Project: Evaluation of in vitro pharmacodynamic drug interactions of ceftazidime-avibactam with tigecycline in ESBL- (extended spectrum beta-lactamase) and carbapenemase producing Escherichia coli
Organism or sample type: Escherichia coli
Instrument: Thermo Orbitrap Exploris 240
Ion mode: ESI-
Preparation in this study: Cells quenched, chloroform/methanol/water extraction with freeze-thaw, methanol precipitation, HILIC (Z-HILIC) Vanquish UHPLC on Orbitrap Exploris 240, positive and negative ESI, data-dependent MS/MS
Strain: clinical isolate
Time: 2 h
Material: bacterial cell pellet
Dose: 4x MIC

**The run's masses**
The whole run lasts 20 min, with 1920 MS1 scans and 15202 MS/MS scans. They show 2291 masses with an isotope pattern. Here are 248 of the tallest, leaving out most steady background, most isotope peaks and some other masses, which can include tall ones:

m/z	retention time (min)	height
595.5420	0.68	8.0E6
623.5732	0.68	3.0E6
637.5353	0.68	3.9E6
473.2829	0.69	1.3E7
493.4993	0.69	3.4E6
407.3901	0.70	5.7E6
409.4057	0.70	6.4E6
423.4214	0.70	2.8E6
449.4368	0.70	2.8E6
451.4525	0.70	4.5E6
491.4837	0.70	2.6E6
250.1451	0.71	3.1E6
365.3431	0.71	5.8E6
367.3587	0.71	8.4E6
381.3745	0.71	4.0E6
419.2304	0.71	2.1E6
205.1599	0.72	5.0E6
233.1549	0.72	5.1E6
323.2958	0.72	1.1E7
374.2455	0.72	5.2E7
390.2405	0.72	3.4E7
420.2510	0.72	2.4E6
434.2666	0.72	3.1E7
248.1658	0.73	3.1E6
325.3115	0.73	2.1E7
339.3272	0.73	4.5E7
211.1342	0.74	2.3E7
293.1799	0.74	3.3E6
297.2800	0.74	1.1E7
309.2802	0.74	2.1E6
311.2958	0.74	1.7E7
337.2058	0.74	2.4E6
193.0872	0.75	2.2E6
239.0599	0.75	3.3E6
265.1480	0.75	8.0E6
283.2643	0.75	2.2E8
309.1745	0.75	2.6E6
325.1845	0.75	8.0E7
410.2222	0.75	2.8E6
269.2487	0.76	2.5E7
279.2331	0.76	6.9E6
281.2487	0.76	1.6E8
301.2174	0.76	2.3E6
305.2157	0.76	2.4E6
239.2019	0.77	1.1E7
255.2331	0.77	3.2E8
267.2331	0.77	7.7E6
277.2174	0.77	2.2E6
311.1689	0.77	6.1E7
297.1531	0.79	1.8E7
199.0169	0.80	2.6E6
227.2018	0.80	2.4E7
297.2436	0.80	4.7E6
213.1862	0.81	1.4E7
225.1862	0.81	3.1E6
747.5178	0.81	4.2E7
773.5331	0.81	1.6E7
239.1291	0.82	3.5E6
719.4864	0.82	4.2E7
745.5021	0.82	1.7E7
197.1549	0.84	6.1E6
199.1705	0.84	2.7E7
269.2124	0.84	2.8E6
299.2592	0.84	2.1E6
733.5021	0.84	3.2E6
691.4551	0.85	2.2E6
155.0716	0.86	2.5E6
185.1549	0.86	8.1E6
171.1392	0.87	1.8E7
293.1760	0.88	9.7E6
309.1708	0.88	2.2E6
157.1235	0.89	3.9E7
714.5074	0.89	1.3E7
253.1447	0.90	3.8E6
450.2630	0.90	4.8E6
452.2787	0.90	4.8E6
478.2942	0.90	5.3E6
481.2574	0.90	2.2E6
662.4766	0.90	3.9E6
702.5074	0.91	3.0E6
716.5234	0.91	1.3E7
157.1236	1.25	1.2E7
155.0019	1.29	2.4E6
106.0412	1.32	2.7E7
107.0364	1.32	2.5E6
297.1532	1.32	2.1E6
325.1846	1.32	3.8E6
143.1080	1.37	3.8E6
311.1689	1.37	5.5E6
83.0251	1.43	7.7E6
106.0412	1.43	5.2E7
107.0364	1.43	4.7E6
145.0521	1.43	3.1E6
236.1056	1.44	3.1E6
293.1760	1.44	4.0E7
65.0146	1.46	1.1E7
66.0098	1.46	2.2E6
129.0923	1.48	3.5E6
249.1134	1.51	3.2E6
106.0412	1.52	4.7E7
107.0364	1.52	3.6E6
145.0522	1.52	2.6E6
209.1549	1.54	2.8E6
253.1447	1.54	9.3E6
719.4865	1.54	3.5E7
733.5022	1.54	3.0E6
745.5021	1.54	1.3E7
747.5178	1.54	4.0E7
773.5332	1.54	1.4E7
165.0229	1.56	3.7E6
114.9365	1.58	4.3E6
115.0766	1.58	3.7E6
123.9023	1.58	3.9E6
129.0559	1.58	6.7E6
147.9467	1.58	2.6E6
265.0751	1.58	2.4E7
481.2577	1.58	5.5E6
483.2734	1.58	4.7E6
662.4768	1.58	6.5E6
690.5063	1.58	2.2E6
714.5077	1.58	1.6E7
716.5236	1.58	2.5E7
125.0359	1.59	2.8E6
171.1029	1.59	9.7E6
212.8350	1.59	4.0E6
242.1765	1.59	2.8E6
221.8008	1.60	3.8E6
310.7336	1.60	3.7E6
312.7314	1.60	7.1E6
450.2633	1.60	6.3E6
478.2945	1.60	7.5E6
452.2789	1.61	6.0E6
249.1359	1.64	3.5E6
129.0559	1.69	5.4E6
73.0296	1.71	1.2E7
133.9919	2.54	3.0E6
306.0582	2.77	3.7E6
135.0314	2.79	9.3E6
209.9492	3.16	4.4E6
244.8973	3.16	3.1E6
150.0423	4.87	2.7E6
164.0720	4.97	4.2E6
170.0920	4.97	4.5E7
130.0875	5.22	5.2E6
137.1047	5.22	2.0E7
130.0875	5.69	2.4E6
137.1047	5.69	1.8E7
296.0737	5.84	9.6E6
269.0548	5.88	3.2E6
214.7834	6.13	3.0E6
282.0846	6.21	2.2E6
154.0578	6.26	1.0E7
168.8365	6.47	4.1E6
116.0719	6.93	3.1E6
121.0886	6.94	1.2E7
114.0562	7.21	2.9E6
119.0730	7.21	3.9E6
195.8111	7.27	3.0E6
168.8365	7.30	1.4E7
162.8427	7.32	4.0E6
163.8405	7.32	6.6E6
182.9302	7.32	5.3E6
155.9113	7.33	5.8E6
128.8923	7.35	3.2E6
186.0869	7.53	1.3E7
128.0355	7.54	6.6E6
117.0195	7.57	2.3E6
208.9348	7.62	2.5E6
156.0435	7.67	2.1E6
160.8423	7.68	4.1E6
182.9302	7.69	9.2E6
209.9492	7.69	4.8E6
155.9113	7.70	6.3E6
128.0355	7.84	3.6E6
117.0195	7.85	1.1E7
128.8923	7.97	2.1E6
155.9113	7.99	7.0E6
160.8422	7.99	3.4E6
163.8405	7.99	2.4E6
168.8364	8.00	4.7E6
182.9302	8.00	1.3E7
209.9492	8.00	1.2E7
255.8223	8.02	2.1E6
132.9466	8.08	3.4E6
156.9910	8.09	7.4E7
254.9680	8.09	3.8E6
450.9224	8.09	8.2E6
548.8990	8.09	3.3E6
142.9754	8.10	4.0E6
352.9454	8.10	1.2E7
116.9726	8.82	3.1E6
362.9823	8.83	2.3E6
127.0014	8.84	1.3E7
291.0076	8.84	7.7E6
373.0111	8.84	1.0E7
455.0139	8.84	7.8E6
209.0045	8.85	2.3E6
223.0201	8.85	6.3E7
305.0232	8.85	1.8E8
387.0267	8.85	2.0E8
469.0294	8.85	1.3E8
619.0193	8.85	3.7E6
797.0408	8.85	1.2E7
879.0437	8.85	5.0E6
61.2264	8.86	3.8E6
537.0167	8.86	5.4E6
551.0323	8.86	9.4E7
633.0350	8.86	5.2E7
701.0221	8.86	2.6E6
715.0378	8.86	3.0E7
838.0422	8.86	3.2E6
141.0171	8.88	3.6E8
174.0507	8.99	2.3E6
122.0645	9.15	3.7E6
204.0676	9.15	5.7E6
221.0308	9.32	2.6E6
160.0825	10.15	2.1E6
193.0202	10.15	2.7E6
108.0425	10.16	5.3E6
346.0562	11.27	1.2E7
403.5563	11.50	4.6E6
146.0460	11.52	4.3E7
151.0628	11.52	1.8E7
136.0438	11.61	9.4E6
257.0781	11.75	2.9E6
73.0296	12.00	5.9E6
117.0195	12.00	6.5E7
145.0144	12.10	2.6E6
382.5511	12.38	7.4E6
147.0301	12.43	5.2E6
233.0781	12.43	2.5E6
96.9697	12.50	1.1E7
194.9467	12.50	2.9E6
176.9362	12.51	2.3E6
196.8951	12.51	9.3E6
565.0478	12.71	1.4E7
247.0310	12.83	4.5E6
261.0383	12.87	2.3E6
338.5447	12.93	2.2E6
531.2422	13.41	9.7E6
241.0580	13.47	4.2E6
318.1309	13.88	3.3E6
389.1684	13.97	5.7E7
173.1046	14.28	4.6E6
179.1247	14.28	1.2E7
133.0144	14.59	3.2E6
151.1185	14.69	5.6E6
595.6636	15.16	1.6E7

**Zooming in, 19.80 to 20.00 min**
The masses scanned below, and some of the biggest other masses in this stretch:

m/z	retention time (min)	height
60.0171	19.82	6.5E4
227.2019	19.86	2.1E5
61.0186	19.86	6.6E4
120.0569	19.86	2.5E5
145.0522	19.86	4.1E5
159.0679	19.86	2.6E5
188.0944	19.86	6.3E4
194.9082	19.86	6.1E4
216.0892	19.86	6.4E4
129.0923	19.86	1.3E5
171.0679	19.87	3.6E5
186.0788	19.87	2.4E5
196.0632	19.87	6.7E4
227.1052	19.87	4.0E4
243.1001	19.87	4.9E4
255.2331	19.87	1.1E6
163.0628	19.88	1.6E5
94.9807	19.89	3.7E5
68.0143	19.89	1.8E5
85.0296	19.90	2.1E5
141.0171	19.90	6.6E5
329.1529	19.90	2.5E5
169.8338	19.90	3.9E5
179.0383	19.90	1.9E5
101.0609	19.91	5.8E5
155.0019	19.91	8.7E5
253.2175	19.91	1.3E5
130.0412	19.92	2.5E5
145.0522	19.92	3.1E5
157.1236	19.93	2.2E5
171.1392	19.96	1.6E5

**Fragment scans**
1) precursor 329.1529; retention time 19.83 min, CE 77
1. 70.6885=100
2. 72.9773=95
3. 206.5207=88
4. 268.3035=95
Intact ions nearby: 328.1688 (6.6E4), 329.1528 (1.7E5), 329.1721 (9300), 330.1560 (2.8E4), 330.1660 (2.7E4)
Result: Best ion formula, uncertain: C17H26ClO4-. A better scan would help confirm this. Much of the strong signal is not assigned to this ion.

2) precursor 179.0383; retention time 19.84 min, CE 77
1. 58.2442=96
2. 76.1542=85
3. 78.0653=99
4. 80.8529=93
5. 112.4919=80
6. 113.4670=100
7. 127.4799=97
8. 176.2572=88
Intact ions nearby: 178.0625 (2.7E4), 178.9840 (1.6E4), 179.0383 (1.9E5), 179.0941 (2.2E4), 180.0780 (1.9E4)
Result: Composition C6H11O4S-; not identified further. A better scan would help confirm this. Much of the strong signal is not assigned to this ion.

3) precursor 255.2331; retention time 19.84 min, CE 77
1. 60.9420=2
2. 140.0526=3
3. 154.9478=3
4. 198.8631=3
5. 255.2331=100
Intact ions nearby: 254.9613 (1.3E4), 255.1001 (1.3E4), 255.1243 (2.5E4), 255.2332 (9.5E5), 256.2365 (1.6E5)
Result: Composition C16H31O2-; not identified further.

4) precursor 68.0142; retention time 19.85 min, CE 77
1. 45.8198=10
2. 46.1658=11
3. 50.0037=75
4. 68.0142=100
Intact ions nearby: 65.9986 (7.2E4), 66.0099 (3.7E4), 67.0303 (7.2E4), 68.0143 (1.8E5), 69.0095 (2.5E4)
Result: Likely formula C3H3NO ([M-H]-, ion C3H2NO-). A better scan would help confirm this.
Peaks:
- 50.0037 = C3N-
- 68.0142 = C3H2NO- precursor

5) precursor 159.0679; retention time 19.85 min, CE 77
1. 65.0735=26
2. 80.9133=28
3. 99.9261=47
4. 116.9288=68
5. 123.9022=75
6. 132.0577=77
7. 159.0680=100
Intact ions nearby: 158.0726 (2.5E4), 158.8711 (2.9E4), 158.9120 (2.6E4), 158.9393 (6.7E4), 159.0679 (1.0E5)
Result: Composition C8H7N4-; not identified further. A better scan would help confirm this. Much of the strong signal is not assigned to this ion. The spectrum may be mixed.

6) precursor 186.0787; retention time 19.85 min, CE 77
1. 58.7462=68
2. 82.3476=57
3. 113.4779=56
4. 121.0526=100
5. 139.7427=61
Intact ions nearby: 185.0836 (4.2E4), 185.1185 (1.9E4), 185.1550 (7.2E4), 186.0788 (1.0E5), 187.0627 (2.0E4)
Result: Composition C9H8N5-; not identified further. A better scan would help confirm this. Much of the strong signal is not assigned to this ion.

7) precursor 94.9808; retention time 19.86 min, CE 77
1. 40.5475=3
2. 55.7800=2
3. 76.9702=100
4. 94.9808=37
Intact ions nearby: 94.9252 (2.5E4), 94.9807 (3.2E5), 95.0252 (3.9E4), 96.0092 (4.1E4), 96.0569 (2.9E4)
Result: Composition CH3O3S-; not identified further. A better scan would help confirm this.
Peaks:
- 76.9702 = CHO2S-
- 94.9808 = CH3O3S- precursor
Possible structures for CH4O3S [M-H]- (probability):
- Methanesulfonic acid, CS(=O)(=O)O: 0.22
- C=S(=O)(O)O: 0.05
- other: 0.73

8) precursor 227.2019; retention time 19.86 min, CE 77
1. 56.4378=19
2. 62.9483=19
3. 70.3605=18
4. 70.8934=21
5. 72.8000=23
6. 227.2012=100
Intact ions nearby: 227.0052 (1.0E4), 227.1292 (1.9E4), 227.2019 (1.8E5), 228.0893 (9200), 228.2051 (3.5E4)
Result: Composition C14H27O2-; not identified further. A better scan would help confirm this. Much of the strong signal is not assigned to this ion.

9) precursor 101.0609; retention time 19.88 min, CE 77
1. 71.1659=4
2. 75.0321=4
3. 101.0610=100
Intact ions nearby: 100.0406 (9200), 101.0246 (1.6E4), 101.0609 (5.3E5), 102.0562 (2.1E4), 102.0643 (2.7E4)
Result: Composition C5H9O2-; not identified further. A better scan would help confirm this.

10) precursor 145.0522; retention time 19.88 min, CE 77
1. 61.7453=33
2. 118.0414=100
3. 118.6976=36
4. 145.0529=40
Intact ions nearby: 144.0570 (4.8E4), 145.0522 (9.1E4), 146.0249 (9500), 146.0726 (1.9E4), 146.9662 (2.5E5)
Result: Likely formula C7H6N4 ([M-H]-, ion C7H5N4-). A better scan would help confirm this.
Peaks:
- 118.0414 = C6H4N3-
- 145.0529 = C7H5N4- precursor

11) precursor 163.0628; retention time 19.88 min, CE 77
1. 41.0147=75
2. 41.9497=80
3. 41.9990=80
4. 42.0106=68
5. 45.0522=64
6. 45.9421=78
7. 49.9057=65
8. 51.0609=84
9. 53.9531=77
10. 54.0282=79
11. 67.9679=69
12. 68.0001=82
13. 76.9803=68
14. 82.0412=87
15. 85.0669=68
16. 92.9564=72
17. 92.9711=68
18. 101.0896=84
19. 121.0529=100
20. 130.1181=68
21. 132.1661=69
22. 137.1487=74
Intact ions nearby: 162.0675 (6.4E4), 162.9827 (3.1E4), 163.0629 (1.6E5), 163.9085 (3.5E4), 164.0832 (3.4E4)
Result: Composition C7H7N4O-; not identified further. A better scan would help confirm this. Much of the strong signal is not assigned to this ion.

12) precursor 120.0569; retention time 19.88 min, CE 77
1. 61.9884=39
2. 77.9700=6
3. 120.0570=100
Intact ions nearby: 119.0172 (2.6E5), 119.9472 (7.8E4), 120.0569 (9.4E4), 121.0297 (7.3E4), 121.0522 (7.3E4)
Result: Composition C6H6N3-; not identified further. A better scan would help confirm this. The spectrum may be mixed.

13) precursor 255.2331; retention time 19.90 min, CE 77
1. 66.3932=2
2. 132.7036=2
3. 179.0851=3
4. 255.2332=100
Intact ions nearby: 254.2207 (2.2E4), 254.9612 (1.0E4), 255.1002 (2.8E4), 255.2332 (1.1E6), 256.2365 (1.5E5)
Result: Composition C16H31O2-; not identified further. A better scan would help confirm this.

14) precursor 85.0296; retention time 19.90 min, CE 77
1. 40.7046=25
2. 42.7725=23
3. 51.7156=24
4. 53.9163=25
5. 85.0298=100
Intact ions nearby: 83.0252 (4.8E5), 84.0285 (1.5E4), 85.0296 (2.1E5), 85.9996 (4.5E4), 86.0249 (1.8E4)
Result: Best ion formula, uncertain: C4H5O2-. A better scan would help confirm this.

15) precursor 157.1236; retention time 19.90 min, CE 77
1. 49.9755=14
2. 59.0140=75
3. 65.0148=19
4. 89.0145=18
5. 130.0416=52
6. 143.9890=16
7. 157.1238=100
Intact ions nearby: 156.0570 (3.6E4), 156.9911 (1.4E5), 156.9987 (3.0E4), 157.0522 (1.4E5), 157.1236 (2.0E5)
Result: Likely formula C9H18O2 ([M-H]-, ion C9H17O2-). The spectrum may be mixed.

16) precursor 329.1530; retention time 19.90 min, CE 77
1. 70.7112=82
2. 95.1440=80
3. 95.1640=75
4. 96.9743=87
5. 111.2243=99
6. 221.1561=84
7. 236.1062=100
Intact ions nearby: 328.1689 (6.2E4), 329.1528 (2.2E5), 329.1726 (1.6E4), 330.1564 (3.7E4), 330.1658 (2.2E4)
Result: Best ion formula, uncertain: C17H26ClO4-. A better scan would help confirm this. Much of the strong signal is not assigned to this ion.

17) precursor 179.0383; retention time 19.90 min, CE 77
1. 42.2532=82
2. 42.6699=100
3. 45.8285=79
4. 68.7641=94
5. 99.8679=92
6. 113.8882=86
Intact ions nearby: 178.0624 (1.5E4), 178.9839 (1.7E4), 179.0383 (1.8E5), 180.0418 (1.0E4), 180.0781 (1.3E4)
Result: Composition C6H11O4S-; not identified further. A better scan would help confirm this. Much of the strong signal is not assigned to this ion.

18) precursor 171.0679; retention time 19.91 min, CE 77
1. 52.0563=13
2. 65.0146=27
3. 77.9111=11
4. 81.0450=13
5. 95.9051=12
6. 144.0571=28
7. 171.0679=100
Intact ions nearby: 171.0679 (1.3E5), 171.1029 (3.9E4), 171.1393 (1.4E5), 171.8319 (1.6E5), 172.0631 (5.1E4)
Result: Likely formula C9H8N4 ([M-H]-, ion C9H7N4-). The spectrum may be mixed.
Peaks:
- 65.0146 = C3HN2-
- 144.0571 = C8H6N3-
- 171.0679 = C9H7N4- precursor
Possible structures for C9H8N4 [M-H]- (probability):
- 2-ethylpropane-1,1,3,3-tetracarbonitrile, CCC(C(C#N)C#N)C(C#N)C#N: 0.09
- CC(CC(C#N)C#N)C(C#N)C#N (in silico): 0.04
- other: 0.87

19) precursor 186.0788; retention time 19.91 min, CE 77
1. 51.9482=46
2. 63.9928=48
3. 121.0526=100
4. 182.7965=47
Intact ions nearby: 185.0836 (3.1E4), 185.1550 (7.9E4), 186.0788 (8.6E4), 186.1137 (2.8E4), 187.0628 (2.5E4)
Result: Best ion formula, uncertain: C9H8N5-. Much of the strong signal is not assigned to this ion.

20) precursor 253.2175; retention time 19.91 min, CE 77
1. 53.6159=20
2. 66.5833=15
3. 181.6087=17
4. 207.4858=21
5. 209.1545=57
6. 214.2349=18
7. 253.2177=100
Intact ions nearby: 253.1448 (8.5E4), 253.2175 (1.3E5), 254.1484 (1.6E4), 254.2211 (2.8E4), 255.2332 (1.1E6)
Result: Composition C16H29O2-; not identified further. A better scan would help confirm this.

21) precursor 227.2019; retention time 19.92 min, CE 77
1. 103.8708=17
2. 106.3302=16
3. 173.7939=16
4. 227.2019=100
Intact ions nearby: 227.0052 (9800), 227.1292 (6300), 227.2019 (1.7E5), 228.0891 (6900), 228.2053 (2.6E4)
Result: Composition C14H27O2-; not identified further. A better scan would help confirm this.

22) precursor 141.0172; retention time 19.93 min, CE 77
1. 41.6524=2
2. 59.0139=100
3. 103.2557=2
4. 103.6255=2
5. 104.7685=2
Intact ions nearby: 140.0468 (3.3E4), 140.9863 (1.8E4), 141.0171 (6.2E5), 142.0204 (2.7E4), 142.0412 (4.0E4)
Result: Best ion formula, uncertain: C4H6NaO4-. Another ion of the same compound would help confirm this.
Peaks:
- 59.0139 = C2H3O2-

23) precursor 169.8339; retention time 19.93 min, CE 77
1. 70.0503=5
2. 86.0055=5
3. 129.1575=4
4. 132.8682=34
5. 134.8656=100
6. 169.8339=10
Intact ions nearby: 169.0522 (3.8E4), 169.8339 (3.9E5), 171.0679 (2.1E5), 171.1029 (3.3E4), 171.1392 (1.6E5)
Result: Reads as inorganic or metal-containing ion.

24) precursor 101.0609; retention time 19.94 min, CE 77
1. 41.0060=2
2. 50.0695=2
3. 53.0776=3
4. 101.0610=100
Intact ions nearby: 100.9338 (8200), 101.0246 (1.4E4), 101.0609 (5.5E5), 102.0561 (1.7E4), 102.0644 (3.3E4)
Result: Composition C5H9O2-; not identified further.

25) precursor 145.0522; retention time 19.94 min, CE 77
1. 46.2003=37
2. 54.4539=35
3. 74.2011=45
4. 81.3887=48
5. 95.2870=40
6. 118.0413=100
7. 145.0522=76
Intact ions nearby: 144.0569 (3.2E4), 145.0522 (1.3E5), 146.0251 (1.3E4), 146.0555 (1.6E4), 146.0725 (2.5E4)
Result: Composition C7H5N4-; not identified further. A better scan would help confirm this. Much of the strong signal is not assigned to this ion.

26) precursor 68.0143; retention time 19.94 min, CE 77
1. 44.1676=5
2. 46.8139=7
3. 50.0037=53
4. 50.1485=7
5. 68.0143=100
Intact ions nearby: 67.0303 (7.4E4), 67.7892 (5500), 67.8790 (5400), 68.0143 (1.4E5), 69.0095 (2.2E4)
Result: Likely formula C3H3NO ([M-H]-, ion C3H2NO-). A better scan would help confirm this.
Peaks:
- 50.0037 = C3N-
- 68.0143 = C3H2NO- precursor

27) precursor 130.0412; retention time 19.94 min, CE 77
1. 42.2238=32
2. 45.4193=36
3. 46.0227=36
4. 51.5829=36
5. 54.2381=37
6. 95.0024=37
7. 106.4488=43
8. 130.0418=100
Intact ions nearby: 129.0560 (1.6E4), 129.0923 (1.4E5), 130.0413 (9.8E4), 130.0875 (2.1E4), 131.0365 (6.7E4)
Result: Composition C7H4N3-; not identified further. A better scan would help confirm this. Much of the strong signal is not assigned to this ion.

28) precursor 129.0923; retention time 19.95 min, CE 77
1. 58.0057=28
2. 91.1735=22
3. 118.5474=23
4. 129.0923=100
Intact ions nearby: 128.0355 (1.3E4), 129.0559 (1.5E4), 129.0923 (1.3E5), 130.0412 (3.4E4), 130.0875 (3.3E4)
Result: Best ion formula, uncertain: C7H13O2-. A better scan would help confirm this.

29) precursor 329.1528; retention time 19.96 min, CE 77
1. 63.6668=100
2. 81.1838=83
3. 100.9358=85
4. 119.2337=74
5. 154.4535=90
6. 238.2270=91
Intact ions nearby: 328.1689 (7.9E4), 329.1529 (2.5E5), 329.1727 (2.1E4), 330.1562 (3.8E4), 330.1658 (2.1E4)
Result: Best ion formula, uncertain: C17H26ClO4-. A better scan would help confirm this. Much of the strong signal is not assigned to this ion.

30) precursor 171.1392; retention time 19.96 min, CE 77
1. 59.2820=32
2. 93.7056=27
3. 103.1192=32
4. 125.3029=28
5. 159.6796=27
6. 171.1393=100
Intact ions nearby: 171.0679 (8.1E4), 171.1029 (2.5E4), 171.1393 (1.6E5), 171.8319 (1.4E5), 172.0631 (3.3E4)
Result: Composition C10H19O2-; not identified further. A better scan would help confirm this. Much of the strong signal is not assigned to this ion.

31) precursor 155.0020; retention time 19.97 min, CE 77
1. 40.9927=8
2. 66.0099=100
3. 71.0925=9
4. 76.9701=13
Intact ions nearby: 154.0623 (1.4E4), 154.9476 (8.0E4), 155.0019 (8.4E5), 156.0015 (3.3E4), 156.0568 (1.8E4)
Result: Best ion formula, uncertain: C3H7O5S-. A better scan would help confirm this. Much of the strong signal is not assigned to this ion.

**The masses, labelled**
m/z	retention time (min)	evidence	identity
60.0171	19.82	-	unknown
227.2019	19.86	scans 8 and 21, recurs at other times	probably C14H27O2- (the spectrum may be mixed) (perhaps background, or a peak's tail)
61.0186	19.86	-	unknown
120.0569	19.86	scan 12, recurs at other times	probably C6H6N3- (the spectrum may be mixed) (perhaps background, or a peak's tail)
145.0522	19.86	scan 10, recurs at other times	probably C7H6N4 [M-H]- (perhaps background, or a peak's tail)
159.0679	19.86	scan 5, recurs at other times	probably C8H7N4- (the spectrum may be mixed) (perhaps background, or a peak's tail)
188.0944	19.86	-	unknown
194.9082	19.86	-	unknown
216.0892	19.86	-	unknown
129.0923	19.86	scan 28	tentatively C7H13O2-
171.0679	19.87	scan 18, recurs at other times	probably C9H8N4 [M-H]- (the spectrum may be mixed) (perhaps background, or a peak's tail)
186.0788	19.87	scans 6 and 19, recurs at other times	probably C9H8N5- (the spectrum may be mixed) (perhaps background, or a peak's tail)
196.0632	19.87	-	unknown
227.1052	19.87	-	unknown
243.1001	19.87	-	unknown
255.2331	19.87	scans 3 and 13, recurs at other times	probably C16H31O2- (perhaps background, or a peak's tail)
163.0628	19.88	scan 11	probably C7H7N4O- (the spectrum may be mixed)
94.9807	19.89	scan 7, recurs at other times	probably CH3O3S- (perhaps background, or a peak's tail)
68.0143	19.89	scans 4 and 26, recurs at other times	probably C3H3NO [M-H]- (perhaps background, or a peak's tail)
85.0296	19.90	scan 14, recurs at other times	tentatively C4H5O2- (perhaps background, or a peak's tail)
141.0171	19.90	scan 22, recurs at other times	tentatively C4H6NaO4- (perhaps background, or a peak's tail)
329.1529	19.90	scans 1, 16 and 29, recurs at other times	tentatively C17H26ClO4- (the spectrum may be mixed) (perhaps background, or a peak's tail)
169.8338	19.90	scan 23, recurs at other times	probably an inorganic or metal-containing ion (perhaps background, or a peak's tail)
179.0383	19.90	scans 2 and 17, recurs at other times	probably C6H11O4S- (the spectrum may be mixed) (perhaps background, or a peak's tail)
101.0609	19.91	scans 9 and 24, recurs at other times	probably C5H9O2- (perhaps background, or a peak's tail)
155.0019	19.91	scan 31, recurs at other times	tentatively C3H7O5S- (the spectrum may be mixed) (perhaps background, or a peak's tail)
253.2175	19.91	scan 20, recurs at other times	probably C16H29O2- (perhaps background, or a peak's tail)
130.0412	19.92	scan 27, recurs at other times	probably C7H4N3- (the spectrum may be mixed) (perhaps background, or a peak's tail)
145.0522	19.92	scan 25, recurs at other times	probably C7H5N4- (the spectrum may be mixed) (perhaps background, or a peak's tail)
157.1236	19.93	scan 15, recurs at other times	probably C9H18O2 [M-H]- (the spectrum may be mixed) (perhaps background, or a peak's tail)
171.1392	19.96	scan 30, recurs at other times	probably C10H19O2- (the spectrum may be mixed) (perhaps background, or a peak's tail)